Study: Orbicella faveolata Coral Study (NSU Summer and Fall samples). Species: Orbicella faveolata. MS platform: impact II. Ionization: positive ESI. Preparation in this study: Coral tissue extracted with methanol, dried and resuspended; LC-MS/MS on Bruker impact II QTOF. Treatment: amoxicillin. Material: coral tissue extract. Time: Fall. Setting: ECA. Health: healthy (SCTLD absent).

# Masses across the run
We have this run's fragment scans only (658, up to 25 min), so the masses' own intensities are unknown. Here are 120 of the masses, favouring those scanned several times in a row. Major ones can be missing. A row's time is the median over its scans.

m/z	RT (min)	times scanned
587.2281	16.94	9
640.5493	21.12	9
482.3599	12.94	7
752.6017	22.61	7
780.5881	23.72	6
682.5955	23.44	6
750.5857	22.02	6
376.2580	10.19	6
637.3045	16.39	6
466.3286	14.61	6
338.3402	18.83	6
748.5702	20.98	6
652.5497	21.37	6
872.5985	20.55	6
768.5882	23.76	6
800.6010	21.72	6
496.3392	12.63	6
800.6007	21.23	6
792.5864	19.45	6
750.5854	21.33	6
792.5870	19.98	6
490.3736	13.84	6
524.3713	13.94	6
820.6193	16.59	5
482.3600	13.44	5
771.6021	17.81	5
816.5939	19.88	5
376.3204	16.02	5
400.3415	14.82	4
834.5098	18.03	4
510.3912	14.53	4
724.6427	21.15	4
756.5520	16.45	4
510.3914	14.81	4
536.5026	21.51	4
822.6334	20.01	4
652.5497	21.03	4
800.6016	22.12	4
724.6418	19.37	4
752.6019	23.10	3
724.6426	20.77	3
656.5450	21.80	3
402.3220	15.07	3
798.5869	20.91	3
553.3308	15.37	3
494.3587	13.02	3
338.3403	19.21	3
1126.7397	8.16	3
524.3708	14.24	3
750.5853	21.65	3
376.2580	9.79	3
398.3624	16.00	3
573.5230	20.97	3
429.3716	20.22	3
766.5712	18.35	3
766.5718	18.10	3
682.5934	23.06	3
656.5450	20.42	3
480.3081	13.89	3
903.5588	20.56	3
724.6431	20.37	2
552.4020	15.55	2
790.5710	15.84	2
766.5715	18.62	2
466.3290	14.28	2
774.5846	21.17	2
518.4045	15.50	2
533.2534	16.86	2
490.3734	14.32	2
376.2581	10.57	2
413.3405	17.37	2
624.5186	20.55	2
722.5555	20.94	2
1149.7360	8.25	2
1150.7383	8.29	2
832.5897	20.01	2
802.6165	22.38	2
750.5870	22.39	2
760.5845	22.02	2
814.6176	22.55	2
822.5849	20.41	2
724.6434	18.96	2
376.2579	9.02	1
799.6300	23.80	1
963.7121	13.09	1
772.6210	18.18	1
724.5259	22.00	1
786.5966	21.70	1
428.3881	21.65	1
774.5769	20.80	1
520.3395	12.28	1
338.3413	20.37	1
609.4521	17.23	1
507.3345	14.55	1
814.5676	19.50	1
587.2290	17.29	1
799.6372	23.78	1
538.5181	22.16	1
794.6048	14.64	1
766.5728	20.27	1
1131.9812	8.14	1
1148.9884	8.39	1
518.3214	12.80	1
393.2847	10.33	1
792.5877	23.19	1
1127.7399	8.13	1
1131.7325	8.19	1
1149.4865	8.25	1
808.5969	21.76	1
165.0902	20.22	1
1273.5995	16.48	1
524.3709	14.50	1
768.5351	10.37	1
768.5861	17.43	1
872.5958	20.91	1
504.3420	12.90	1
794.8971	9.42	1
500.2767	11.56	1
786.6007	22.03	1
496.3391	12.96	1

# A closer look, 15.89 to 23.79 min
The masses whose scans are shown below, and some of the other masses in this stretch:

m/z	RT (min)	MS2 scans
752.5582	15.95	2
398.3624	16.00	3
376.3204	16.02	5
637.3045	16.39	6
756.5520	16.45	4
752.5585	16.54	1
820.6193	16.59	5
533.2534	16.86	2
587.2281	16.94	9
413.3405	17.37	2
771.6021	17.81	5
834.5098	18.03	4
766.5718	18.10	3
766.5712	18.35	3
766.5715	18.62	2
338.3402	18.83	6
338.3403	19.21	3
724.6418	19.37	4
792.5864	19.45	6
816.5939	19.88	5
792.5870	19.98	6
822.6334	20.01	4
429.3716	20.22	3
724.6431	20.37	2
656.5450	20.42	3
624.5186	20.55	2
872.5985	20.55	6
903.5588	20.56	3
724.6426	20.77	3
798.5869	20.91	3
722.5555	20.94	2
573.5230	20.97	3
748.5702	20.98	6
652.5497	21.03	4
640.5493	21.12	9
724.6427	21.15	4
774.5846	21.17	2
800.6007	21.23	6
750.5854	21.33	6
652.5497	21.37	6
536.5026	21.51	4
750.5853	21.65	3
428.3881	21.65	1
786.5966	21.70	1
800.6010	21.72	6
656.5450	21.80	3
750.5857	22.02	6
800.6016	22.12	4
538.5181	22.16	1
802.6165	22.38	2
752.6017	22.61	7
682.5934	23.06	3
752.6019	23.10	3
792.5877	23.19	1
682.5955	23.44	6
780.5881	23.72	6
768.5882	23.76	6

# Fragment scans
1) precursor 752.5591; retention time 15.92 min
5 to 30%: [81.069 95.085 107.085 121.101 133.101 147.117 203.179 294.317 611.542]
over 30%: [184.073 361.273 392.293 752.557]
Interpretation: Ion formula C43H79NO7P+; adduct and structure open. (p = 0.95). Class: Glycerophospholipids.
Fragment ions: 81.069: C6H9+; 95.085: C7H11+; 107.085: C8H11+; 121.101: C9H13+; 133.101: C10H13+; 147.117: C11H15+; 203.179: C15H23+; 361.273: C23H37O3+; 611.542: C41H71O3+; 752.557: C43H79NO7P+ (precursor)

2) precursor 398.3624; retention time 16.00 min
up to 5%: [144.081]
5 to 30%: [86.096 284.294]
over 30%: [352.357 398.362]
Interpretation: Ion C24H48NO3+, likely [M+H]+ of C24H47NO3; structure open. (p = 0.98).
Fragment ions: 86.096: C5H12N+; 284.294: C18H38NO+; 352.357: C23H46NO+ loss of CH2O2; 398.362: C24H48NO3+ (precursor)
Candidates for C24H47NO3 [M+H]+, with the chance of each: 3-methyl-2-(octadecanoylamino)pentanoic acid, CCCCCCCCCCCCCCCCCC(=O)NC(C(=O)O)C(C)CC: 0.12; none of these: 0.88

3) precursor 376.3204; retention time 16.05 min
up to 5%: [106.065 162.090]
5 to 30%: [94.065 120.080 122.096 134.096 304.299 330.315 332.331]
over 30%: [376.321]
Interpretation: Ion formula C24H42NO2+; adduct and structure open. (p = 0.99).
Fragment ions: 94.065: C6H8N+; 106.065: C7H8N+; 120.080: C8H10N+; 122.096: C8H12N+; 134.096: C9H12N+; 162.090: C10H12NO+; 304.299: C21H38N+ loss of C3H4O2; 330.315: C23H40N+ loss of CH2O2; 332.331: C23H42N+ loss of CO2; 376.321: C24H42NO2+ (precursor)

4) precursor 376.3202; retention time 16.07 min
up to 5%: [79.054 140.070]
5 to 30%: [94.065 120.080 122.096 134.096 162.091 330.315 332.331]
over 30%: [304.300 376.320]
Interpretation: Ion formula C24H42NO2+; adduct and structure open. (p = 0.99).
Fragment ions: 79.054: C6H7+; 94.065: C6H8N+; 120.080: C8H10N+; 122.096: C8H12N+; 134.096: C9H12N+; 140.070: C7H10NO2+; 162.091: C10H12NO+; 304.300: C21H38N+ loss of C3H4O2; 330.315: C23H40N+ loss of CH2O2; 332.331: C23H42N+ loss of CO2; 376.320: C24H42NO2+ (precursor)

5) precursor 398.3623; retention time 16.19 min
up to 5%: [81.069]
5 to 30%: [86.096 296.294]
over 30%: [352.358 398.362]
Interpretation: Ion C24H48NO3+, likely [M+H]+ of C24H47NO3; structure open. (p = 0.97).
Fragment ions: 81.069: C6H9+; 86.096: C5H12N+; 296.294: C19H38NO+; 352.358: C23H46NO+ loss of CH2O2; 398.362: C24H48NO3+ (precursor)
Candidates for C24H47NO3 [M+H]+, with the chance of each: 3-methyl-2-(octadecanoylamino)pentanoic acid, CCCCCCCCCCCCCCCCCC(=O)NC(C(=O)O)C(C)CC: 0.17; 4-methyl-2-(octadecanoylamino)pentanoic acid, CCCCCCCCCCCCCCCCCC(=O)NC(CC(C)C)C(=O)O: 0.04; none of these: 0.79

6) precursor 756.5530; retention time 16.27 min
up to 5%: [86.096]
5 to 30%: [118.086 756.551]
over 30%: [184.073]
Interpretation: Ion C42H79NO8P+, likely [M+H]+ of C42H78NO8P; structure open. (p = 0.95). Class: Glycerophospholipids.
Fragment ions: 86.096: C5H12N+; 118.086: C5H12NO2+; 756.551: C42H79NO8P+ (precursor)

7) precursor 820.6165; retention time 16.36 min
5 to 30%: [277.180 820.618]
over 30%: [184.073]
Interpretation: Level 3: PC O-40:6 | C48H86NO7P | [M+H]+. Sum composition; the individual chains are not resolved.
Fragment ions: 277.180: C17H25O3+; 820.618: C48H87NO7P+ (precursor)

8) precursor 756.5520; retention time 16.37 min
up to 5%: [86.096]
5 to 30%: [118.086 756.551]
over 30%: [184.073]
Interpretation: Ion C42H79NO8P+, likely [M+H]+ of C42H78NO8P; structure open. (p = 0.95).
Fragment ions: 86.096: C5H12N+; 118.086: C5H12NO2+; 756.551: C42H79NO8P+ (precursor)

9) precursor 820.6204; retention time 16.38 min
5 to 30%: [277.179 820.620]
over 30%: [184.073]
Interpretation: [M+H]+ of PC O-40:6, C48H86NO7P (rule-based lipid annotation).
Fragment ions: 277.179: C17H25O3+; 820.620: C48H87NO7P+ (precursor)

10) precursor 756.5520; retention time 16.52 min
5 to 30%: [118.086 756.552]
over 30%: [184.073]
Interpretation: Ion C42H79NO8P+, likely [M+H]+ of C42H78NO8P; structure open. (p = 0.95). Class: Glycerophospholipids.
Fragment ions: 118.086: C5H12NO2+; 756.552: C42H79NO8P+ (precursor)

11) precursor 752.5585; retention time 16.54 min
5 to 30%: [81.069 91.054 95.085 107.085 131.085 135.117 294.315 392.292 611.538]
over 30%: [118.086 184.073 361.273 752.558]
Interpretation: Ion formula C43H79NO7P+; adduct and structure open. (p = 0.95). Class: Glycerophospholipids.
Fragment ions: 81.069: C6H9+; 91.054: C7H7+; 95.085: C7H11+; 107.085: C8H11+; 118.086: C5H12NO2+; 131.085: C10H11+; 135.117: C10H15+; 294.315: C20H40N+; 361.273: C23H37O3+; 611.538: C41H71O3+; 752.558: C43H79NO7P+ (precursor)

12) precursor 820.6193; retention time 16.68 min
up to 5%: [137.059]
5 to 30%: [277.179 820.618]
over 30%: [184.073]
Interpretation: Lipid: PC O-40:6 (C48H86NO7P, [M+H]+).
Fragment ions: 137.059: C8H9O2+; 277.179: C17H25O3+; 820.618: C48H87NO7P+ (precursor)

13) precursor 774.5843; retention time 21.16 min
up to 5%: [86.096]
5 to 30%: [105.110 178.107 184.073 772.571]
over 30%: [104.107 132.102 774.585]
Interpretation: Ion formula probably C46H80NO8+.
Fragment ions: 86.096: C5H12N+; 104.107: C5H14NO+; 132.102: C6H14NO2+; 178.107: C7H16NO4+; 774.585: C46H80NO8+ (precursor)

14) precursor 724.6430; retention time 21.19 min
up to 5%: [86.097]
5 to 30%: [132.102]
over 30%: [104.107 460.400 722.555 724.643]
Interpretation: Small ions: 132.102 C6H14NO2+, 104.107 C5H14NO+, 86.097 C5H12N+.

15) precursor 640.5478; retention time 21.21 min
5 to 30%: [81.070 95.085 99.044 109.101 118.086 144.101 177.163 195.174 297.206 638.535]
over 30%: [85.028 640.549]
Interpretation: Tentative formulas, best first: C38H74NO6+ 0.48. Small ions: 118.086 C5H12NO2+, 109.101 C8H13+, 95.085 C7H11+, 85.028 C4H5O2+, 81.070 C6H9+.

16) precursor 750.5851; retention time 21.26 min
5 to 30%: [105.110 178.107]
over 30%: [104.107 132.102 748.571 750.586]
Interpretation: Ion C44H80NO8+, likely [M+H]+ of C44H79NO8; structure open. (p = 0.85). Class: Glycerolipids.
Fragment ions: 104.107: C5H14NO+; 132.102: C6H14NO2+; 178.107: C7H16NO4+; 750.586: C44H80NO8+ (precursor)

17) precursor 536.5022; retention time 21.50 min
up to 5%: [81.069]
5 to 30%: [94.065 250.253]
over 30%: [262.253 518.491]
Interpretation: Ion C34H66NO3+, likely [M+H]+ of C34H65NO3; structure open. (p = 0.94).
Fragment ions: 81.069: C6H9+; 94.065: C6H8N+; 250.253: C17H32N+; 262.253: C18H32N+; 518.491: C34H64NO2+ loss of H2O

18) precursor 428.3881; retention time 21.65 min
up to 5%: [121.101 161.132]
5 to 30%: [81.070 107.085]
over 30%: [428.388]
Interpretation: Ion formula C29H50NO+; adduct and structure open. (p = 0.98).
Fragment ions: 81.070: C6H9+; 107.085: C8H11+; 121.101: C9H13+; 161.132: C12H17+; 428.388: C29H50NO+ (precursor)

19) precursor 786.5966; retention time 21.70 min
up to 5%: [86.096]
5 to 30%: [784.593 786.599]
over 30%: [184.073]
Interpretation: Ion formula C44H85NO8P+; adduct and structure open. (p = 0.97). Class: Glycerophospholipids.
Fragment ions: 86.096: C5H12N+

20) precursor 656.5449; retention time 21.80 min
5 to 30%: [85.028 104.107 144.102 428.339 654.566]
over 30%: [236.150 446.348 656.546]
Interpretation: Level 3: DGTS 28:0 | C38H73NO7 | [M+H]+. Only the total of carbons and double bonds is known.
Fragment ions: 85.028: C4H5O2+; 144.102: C7H14NO2+; 236.150: C10H22NO5+; 428.339: C24H46NO5+; 446.348: C24H48NO6+; 656.546: C38H74NO7+ (precursor)

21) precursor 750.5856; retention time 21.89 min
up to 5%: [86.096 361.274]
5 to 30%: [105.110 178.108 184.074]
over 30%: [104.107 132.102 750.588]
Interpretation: Ion formula C44H80NO8+; adduct and structure open. (p = 0.99). Class: Glycerolipids.
Fragment ions: 86.096: C5H12N+; 104.107: C5H14NO+; 132.102: C6H14NO2+; 178.108: C7H16NO4+; 361.274: C23H37O3+; 750.588: C44H80NO8+ (precursor)

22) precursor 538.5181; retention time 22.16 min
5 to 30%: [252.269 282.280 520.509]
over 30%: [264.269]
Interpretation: Level 3: Cer 18:1;O2/16:0 | C34H67NO3 | [M+H]+.
Fragment ions: 252.269: C17H34N+; 264.269: C18H34N+; 282.280: C18H36NO+; 520.509: C34H66NO2+ loss of H2O

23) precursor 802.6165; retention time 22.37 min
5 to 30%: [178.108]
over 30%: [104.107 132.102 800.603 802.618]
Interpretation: Ion C48H84NO8+, likely [M+H]+ of C48H83NO8; structure open. (p = 0.96). Class: Glycerolipids.
Fragment ions: 104.107: C5H14NO+; 132.102: C6H14NO2+; 178.108: C7H16NO4+; 802.618: C48H84NO8+ (precursor)

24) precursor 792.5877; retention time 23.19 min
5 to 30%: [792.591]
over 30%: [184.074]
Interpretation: [M+H]+ of PC O-38:6, C46H82NO7P. (p = 0.94)

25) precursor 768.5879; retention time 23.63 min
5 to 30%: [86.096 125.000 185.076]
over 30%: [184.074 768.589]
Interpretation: [M+H]+ of PC O-36:4, C44H82NO7P (rule-based lipid annotation).
Fragment ions: 86.096: C5H12N+; 125.000: C2H6O4P+; 768.589: C44H83NO7P+ (precursor)

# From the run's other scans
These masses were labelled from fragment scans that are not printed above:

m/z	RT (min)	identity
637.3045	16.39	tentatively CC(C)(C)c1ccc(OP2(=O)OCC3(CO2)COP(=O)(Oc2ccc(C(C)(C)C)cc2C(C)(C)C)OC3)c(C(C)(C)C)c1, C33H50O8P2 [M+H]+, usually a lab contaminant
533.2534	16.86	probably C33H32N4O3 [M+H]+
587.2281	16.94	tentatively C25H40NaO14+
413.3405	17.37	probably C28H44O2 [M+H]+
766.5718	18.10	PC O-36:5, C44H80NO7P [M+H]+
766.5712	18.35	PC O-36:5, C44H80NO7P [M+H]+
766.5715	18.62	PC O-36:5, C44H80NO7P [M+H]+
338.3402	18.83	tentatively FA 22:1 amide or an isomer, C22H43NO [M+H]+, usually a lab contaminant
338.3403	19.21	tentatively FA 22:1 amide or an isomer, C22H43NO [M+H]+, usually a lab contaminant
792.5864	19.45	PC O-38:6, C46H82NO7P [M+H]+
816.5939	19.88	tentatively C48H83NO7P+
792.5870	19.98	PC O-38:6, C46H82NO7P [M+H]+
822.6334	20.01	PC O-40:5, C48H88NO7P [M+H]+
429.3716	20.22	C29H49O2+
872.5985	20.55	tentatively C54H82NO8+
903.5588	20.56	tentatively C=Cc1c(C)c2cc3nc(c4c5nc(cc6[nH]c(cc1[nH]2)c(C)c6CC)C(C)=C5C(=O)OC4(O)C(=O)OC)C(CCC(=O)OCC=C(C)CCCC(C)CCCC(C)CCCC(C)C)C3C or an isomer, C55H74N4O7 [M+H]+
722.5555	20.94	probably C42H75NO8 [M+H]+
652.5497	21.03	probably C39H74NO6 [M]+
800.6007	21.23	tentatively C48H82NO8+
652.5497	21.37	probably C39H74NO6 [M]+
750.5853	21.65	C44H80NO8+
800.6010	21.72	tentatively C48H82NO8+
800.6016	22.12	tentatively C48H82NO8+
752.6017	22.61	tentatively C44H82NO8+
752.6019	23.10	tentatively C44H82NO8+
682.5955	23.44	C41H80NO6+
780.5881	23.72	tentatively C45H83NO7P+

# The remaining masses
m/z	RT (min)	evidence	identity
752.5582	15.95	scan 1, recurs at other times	C43H79NO7P+ (perhaps background, or a peak's tail)
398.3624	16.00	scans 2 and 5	probably C24H47NO3 [M+H]+
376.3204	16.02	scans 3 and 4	C24H42NO2+
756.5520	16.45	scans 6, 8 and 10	probably C42H78NO8P [M+H]+
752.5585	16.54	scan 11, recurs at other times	C43H79NO7P+ (perhaps background, or a peak's tail)
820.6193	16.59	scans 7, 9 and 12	PC O-40:6, C48H86NO7P [M+H]+
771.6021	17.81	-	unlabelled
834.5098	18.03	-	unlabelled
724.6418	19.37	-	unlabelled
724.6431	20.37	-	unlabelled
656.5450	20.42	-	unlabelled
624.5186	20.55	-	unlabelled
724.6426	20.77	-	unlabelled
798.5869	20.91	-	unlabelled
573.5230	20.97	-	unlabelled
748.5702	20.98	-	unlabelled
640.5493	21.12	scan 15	unlabelled
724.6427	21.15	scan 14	unlabelled
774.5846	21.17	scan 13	tentatively C46H80NO8+
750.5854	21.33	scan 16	probably C44H79NO8 [M+H]+
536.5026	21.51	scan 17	probably C34H65NO3 [M+H]+
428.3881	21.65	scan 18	C29H50NO+
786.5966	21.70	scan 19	C44H85NO8P+
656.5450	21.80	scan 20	DGTS 28:0, C38H73NO7 [M+H]+
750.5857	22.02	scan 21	C44H80NO8+
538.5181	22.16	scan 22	Cer 18:1;O2/16:0, C34H67NO3 [M+H]+
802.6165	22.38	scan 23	probably C48H83NO8 [M+H]+
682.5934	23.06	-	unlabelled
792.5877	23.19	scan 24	PC O-38:6, C46H82NO7P [M+H]+
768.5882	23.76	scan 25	PC O-36:4, C44H82NO7P [M+H]+